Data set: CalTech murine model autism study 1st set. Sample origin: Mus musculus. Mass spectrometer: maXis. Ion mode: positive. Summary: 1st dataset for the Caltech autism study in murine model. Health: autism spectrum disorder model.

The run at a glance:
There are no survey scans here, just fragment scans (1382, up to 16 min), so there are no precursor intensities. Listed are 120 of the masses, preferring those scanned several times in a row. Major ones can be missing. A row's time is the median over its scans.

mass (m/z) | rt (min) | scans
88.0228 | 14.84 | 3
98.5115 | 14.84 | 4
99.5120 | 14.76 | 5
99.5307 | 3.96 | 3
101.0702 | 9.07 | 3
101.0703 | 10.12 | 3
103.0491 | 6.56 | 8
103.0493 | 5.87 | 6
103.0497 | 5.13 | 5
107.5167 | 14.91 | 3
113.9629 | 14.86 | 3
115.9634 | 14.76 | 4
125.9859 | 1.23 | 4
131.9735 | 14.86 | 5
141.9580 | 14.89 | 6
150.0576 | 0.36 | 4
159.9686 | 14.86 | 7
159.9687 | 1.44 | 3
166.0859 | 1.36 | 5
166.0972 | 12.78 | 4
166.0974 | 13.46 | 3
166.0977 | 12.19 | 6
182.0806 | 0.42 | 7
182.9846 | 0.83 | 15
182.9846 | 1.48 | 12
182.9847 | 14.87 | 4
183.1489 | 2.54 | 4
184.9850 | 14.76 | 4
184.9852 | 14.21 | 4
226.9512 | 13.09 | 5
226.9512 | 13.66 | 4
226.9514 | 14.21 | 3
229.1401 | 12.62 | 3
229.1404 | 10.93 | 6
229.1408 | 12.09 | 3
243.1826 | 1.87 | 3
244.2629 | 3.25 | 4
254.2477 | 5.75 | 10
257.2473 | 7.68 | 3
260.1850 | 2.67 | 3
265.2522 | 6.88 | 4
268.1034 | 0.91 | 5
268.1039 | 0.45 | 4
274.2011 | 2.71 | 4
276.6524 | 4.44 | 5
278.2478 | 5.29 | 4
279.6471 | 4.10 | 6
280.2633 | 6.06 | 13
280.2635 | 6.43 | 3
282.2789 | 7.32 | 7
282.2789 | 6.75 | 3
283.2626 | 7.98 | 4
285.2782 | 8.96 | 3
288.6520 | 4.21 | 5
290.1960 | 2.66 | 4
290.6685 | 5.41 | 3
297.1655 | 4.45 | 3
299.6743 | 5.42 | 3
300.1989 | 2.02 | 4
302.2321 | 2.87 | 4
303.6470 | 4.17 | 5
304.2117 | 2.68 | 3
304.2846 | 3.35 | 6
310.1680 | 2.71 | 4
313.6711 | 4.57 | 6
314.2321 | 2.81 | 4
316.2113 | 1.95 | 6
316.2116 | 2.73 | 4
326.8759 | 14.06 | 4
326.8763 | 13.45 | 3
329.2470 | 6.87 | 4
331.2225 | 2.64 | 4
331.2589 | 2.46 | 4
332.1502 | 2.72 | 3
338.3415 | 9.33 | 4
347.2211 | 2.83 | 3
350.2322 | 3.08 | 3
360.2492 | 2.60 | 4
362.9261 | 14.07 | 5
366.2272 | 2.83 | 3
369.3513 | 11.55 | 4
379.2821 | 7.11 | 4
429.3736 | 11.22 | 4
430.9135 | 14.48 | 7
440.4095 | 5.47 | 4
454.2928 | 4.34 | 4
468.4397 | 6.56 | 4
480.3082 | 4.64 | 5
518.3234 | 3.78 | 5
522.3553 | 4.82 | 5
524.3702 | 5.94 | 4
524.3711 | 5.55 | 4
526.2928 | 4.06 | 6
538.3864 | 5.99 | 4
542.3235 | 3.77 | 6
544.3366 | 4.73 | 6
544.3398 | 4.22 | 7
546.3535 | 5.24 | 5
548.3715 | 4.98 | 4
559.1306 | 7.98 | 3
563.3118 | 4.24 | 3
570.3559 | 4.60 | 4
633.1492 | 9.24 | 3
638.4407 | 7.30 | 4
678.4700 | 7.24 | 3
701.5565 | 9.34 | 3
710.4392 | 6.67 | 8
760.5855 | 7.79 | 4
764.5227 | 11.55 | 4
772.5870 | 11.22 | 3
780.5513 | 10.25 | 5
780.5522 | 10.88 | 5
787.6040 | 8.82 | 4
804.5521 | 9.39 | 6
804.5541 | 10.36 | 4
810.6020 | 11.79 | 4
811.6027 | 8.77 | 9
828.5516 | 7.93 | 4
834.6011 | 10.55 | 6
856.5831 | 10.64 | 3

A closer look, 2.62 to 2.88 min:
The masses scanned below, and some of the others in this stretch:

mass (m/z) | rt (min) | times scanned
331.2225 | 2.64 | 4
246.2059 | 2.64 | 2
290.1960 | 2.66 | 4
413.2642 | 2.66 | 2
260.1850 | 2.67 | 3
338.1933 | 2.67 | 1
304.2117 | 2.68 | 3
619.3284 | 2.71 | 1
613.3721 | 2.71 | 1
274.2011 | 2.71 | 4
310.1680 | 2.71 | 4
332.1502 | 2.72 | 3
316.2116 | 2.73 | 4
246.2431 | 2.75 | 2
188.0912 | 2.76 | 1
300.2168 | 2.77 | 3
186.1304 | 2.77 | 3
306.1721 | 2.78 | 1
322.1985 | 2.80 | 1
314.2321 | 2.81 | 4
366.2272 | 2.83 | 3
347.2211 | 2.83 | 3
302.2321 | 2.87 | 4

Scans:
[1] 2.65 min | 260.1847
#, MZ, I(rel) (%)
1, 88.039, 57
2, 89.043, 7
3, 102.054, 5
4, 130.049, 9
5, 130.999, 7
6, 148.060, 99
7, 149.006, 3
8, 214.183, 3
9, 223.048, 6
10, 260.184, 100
The ion is C13H26NO4+. Likely class: Carboxylic acids and derivatives.
Peak assignments:
m/z 260.184 C13H26NO4+ (precursor)
m/z 148.060 C5H10NO4+
m/z 130.049 C5H8NO3+
m/z 102.054 C4H8NO2+
m/z 88.039 C3H6NO2+

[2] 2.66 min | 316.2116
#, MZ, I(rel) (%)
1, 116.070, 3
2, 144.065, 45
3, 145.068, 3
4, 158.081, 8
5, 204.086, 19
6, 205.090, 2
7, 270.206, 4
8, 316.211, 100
Likely formula C16H29NO5 ([M+H]+, ion C16H30NO5+).
Peak assignments:
m/z 316.211 C16H30NO5+ (precursor)
m/z 270.206 C15H28NO3+ (loss of CH2O2)
m/z 204.086 C8H14NO5+
m/z 158.081 C7H12NO3+
m/z 144.065 C6H10NO3+
m/z 116.070 C5H10NO2+

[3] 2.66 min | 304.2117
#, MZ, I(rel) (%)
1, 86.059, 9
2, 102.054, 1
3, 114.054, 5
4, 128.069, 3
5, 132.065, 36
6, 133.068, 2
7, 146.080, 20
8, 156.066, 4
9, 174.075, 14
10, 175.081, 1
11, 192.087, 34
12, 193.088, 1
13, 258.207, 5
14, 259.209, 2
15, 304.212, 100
The ion is C15H30NO5+.
Peak assignments:
m/z 304.212 C15H30NO5+ (precursor)
m/z 258.207 C14H28NO3+ (loss of CH2O2)
m/z 192.087 C7H14NO5+
m/z 174.075 C7H12NO4+
m/z 156.066 C7H10NO3+
m/z 146.080 C6H12NO3+
m/z 132.065 C5H10NO3+
m/z 128.069 C6H10NO2+
m/z 114.054 C5H8NO2+
m/z 86.059 C4H8NO+

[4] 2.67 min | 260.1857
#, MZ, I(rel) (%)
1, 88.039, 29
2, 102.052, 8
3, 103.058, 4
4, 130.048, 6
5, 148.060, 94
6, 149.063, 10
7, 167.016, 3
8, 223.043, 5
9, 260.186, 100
The ion is C13H26NO4+. Likely class: Carboxylic acids and derivatives.
Peak assignments:
m/z 260.186 C13H26NO4+ (precursor)
m/z 148.060 C5H10NO4+
m/z 130.048 C5H8NO3+
m/z 88.039 C3H6NO2+

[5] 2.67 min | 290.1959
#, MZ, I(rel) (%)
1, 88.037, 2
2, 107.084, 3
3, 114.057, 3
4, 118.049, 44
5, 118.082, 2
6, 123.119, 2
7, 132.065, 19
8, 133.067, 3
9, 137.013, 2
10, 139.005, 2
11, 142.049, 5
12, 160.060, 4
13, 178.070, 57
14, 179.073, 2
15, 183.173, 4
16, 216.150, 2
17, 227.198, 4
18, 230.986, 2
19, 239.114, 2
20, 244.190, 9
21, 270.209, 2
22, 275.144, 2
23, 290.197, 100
Likely formula C14H27NO5 ([M+H]+, ion C14H28NO5+). Likely class: Carboxylic acids and derivatives.
Peak assignments:
m/z 290.197 C14H28NO5+ (precursor)
m/z 244.190 C13H26NO3+ (loss of CH2O2)
m/z 183.173 C12H23O+
m/z 178.070 C6H12NO5+
m/z 160.060 C6H10NO4+
m/z 142.049 C6H8NO3+
m/z 132.065 C5H10NO3+
m/z 118.049 C4H8NO3+

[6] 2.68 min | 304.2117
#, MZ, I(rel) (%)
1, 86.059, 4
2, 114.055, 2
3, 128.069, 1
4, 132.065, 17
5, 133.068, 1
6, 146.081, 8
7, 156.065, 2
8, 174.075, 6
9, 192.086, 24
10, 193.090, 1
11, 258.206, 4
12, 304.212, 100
The ion is C15H30NO5+. Likely class: Carboxylic acids and derivatives.
Peak assignments:
m/z 304.212 C15H30NO5+ (precursor)
m/z 258.206 C14H28NO3+ (loss of CH2O2)
m/z 192.086 C7H14NO5+
m/z 174.075 C7H12NO4+
m/z 156.065 C7H10NO3+
m/z 146.081 C6H12NO3+
m/z 132.065 C5H10NO3+
m/z 128.069 C6H10NO2+
m/z 114.055 C5H8NO2+
m/z 86.059 C4H8NO+

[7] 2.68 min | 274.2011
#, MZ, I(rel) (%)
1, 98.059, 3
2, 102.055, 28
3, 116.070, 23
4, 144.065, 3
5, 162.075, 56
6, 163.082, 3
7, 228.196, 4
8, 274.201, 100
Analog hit: aminoadipic-acid-C10:0 | CCCCCCCCCC(=O)NC(CCCC(=O)O)C(=O)O | [M+H]+ | delta -42.0106 | -C2H2O. Ion C14H28NO4+, neutral C14H27NO4. The scaffold is a hypothesis.
Peak assignments:
m/z 274.201 C14H28NO4+ (precursor)
m/z 228.196 C13H26NO2+ (loss of CH2O2)
m/z 162.075 C6H12NO4+
m/z 144.065 C6H10NO3+
m/z 116.070 C5H10NO2+
m/z 102.055 C4H8NO2+
m/z 98.059 C5H8NO+

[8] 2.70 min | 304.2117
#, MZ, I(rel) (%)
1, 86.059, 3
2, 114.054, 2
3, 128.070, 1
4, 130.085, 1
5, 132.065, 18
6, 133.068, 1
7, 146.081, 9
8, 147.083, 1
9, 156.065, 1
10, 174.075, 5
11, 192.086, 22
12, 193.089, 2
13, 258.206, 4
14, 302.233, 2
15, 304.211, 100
The ion is C15H30NO5+.
Peak assignments:
m/z 304.211 C15H30NO5+ (precursor)
m/z 258.206 C14H28NO3+ (loss of CH2O2)
m/z 192.086 C7H14NO5+
m/z 174.075 C7H12NO4+
m/z 156.065 C7H10NO3+
m/z 146.081 C6H12NO3+
m/z 132.065 C5H10NO3+
m/z 130.085 C6H12NO2+
m/z 128.070 C6H10NO2+
m/z 114.054 C5H8NO2+
m/z 86.059 C4H8NO+

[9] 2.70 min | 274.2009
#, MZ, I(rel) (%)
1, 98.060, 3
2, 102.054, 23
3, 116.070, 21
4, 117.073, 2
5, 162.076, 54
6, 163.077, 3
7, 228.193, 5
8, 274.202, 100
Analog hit: aminoadipic-acid-C10:0 | CCCCCCCCCC(=O)NC(CCCC(=O)O)C(=O)O | [M+H]+ | delta -42.0106 | -C2H2O. Ion C14H28NO4+, neutral C14H27NO4. Treat the relationship as a lead only.
Peak assignments:
m/z 274.202 C14H28NO4+ (precursor)
m/z 162.076 C6H12NO4+
m/z 116.070 C5H10NO2+
m/z 102.054 C4H8NO2+
m/z 98.060 C5H8NO+

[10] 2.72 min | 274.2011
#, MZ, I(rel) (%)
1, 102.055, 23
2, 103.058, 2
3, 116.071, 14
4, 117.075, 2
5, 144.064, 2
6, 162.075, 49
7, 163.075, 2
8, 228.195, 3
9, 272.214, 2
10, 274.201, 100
Likely formula C14H27NO4 ([M+H]+, ion C14H28NO4+).
Peak assignments:
m/z 274.201 C14H28NO4+ (precursor)
m/z 228.195 C13H26NO2+ (loss of CH2O2)
m/z 162.075 C6H12NO4+
m/z 116.071 C5H10NO2+
m/z 102.055 C4H8NO2+

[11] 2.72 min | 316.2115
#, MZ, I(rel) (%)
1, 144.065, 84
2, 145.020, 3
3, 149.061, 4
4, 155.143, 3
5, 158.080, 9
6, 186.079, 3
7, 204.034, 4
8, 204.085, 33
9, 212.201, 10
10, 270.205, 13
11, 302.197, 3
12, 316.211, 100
Likely formula C16H29NO5 ([M+H]+, ion C16H30NO5+). Likely class: Carboxylic acids and derivatives.
Peak assignments:
m/z 316.211 C16H30NO5+ (precursor)
m/z 302.197 C15H28NO5+ (loss of CH2)
m/z 270.205 C15H28NO3+ (loss of CH2O2)
m/z 212.201 C13H26NO+
m/z 204.085 C8H14NO5+
m/z 158.080 C7H12NO3+
m/z 144.065 C6H10NO3+

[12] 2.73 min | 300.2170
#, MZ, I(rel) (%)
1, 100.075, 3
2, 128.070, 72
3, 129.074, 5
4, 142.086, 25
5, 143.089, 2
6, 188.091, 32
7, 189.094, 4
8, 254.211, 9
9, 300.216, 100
Likely formula C16H29NO4 ([M+H]+, ion C16H30NO4+).
Peak assignments:
m/z 300.216 C16H30NO4+ (precursor)
m/z 254.211 C15H28NO2+ (loss of CH2O2)
m/z 188.091 C8H14NO4+
m/z 142.086 C7H12NO2+
m/z 128.070 C6H10NO2+
m/z 100.075 C5H10NO+
Chance of each structure for C16H29NO4 [M+H]+:
4-(2-ethylhexoxy)-4-oxo-2-pyrrolidin-1-ylbutanoic acid, CCCCC(CC)COC(=O)CC(C(=O)O)N1CCCC1 (22%)
CCCCC(CC)COC(=O)CCN1CCCC1C(=O)O (in silico) (8%)
something else (70%)

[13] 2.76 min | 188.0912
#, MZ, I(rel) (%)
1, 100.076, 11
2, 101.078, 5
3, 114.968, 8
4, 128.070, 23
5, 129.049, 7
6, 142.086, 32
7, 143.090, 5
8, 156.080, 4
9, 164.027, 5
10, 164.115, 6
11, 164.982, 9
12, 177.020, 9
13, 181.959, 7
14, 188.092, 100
Likely formula C8H13NO4 ([M+H]+, ion C8H14NO4+).
Peak assignments:
m/z 188.092 C8H14NO4+ (precursor)
m/z 142.086 C7H12NO2+ (loss of CH2O2)
m/z 128.070 C6H10NO2+ (loss of C2H4O2)
m/z 100.076 C5H10NO+ (loss of C3H4O3)

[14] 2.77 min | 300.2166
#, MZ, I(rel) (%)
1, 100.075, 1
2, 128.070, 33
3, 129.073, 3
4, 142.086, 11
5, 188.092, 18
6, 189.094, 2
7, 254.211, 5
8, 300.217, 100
Likely formula C16H29NO4 ([M+H]+, ion C16H30NO4+). Likely class: Carboxylic acids and derivatives.
Peak assignments:
m/z 300.217 C16H30NO4+ (precursor)
m/z 254.211 C15H28NO2+ (loss of CH2O2)
m/z 188.092 C8H14NO4+
m/z 142.086 C7H12NO2+
m/z 128.070 C6H10NO2+
Chance of each structure for C16H29NO4 [M+H]+:
4-(2-ethylhexoxy)-4-oxo-2-pyrrolidin-1-ylbutanoic acid, CCCCC(CC)COC(=O)CC(C(=O)O)N1CCCC1 (22%)
CCCCC(CC)COC(=O)CCN1CCCC1C(=O)O (in silico) (8%)
something else (70%)

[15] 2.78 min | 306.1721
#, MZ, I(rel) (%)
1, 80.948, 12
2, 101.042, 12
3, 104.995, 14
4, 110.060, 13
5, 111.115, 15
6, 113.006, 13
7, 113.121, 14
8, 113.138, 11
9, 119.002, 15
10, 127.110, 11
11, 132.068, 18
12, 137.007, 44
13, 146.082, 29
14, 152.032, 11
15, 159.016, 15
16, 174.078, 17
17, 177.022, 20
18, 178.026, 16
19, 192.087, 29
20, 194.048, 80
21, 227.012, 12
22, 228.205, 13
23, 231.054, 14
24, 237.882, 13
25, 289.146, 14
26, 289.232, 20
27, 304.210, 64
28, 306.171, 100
Losses from the precursor: NH3 to 289.146. Small ions: 111.115 C8H15+. No formula scored well. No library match.

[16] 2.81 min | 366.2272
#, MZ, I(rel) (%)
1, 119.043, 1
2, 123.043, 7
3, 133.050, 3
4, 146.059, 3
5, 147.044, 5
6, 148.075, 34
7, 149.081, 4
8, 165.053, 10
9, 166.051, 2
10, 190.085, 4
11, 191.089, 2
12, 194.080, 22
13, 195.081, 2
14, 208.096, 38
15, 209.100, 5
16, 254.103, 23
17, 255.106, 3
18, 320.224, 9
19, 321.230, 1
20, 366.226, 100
Likely formula C20H31NO5 ([M+H]+, ion C20H32NO5+).
Peak assignments:
m/z 366.226 C20H32NO5+ (precursor)
m/z 254.103 C12H16NO5+
m/z 208.096 C11H14NO3+
m/z 194.080 C10H12NO3+
m/z 190.085 C11H12NO2+
m/z 165.053 C9H9O3+
m/z 148.075 C9H10NO+
m/z 147.044 C9H7O2+
m/z 146.059 C9H8NO+
m/z 133.050 C5H9O4+
m/z 123.043 C7H7O2+

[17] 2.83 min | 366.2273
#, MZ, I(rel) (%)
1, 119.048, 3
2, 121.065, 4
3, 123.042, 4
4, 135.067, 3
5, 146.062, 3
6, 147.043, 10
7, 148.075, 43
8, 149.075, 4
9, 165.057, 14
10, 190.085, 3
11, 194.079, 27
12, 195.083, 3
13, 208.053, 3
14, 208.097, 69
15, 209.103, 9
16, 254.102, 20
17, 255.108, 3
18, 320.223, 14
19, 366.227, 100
Likely formula C20H31NO5 ([M+H]+, ion C20H32NO5+).
Peak assignments:
m/z 366.227 C20H32NO5+ (precursor)
m/z 320.223 C19H30NO3+ (loss of CH2O2)
m/z 254.102 C12H16NO5+
m/z 209.103 C11H15NO3+•
m/z 208.097 C11H14NO3+
m/z 194.079 C10H12NO3+
m/z 190.085 C11H12NO2+
m/z 165.057 C12H7N+•
m/z 148.075 C9H10NO+
m/z 147.043 C9H7O2+
m/z 121.065 C8H9O+

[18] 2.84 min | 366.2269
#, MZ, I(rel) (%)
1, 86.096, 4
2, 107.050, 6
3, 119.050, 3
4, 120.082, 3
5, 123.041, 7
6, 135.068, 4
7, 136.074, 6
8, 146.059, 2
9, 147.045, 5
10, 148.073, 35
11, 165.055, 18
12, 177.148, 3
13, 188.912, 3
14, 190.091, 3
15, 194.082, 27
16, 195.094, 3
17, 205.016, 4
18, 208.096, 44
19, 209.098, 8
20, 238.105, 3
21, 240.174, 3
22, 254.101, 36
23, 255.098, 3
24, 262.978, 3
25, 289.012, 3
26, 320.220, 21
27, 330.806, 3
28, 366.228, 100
Likely formula C20H31NO5 ([M+H]+, ion C20H32NO5+). Likely class: Carboxylic acids and derivatives.
Peak assignments:
m/z 366.228 C20H32NO5+ (precursor)
m/z 320.220 C19H30NO3+ (loss of CH2O2)
m/z 254.101 C12H16NO5+
m/z 240.174 C17H22N+
m/z 238.105 C12H16NO4+
m/z 208.096 C11H14NO3+
m/z 177.148 C9H21O3+
m/z 165.055 C9H9O3+
m/z 147.045 C9H7O2+
m/z 146.059 C9H8NO+
m/z 120.082 C8H10N+
m/z 107.050 C7H7O+
m/z 86.096 C5H12N+

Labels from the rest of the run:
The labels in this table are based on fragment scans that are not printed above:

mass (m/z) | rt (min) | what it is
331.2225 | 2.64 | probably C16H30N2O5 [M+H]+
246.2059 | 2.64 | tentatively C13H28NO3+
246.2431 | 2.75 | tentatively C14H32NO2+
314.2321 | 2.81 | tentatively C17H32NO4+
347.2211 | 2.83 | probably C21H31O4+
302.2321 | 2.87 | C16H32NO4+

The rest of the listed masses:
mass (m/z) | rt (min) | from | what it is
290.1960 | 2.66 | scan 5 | probably C14H27NO5 [M+H]+
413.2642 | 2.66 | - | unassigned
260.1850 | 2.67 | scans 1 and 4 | C13H26NO4+
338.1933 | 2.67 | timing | probably [M+Na]+ of the molecule that gives 316.2116 (C16H29NO5)
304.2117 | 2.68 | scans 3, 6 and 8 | C15H30NO5+
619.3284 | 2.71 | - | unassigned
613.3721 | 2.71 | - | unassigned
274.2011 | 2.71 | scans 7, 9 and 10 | probably C14H27NO4 [M+H]+
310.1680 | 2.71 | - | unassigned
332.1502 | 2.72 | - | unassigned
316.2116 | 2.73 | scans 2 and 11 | probably C16H29NO5 [M+H]+
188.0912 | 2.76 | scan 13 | probably C8H13NO4 [M+H]+
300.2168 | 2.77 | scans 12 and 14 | probably C16H29NO4 [M+H]+
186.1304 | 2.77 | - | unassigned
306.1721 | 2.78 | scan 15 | unassigned
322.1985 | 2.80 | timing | probably [M+Na]+ of the molecule that gives 300.2168 (C16H29NO4)
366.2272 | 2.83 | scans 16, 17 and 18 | probably C20H31NO5 [M+H]+

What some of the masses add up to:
- At 2.73 min, 2 masses probably come from one molecule, C16H29NO5: 316.2116 [M+H]+ and 338.1933 [M+Na]+.
- At 2.77 min, 2 masses probably come from one molecule, C16H29NO4: 300.2168 [M+H]+ and 322.1985 [M+Na]+.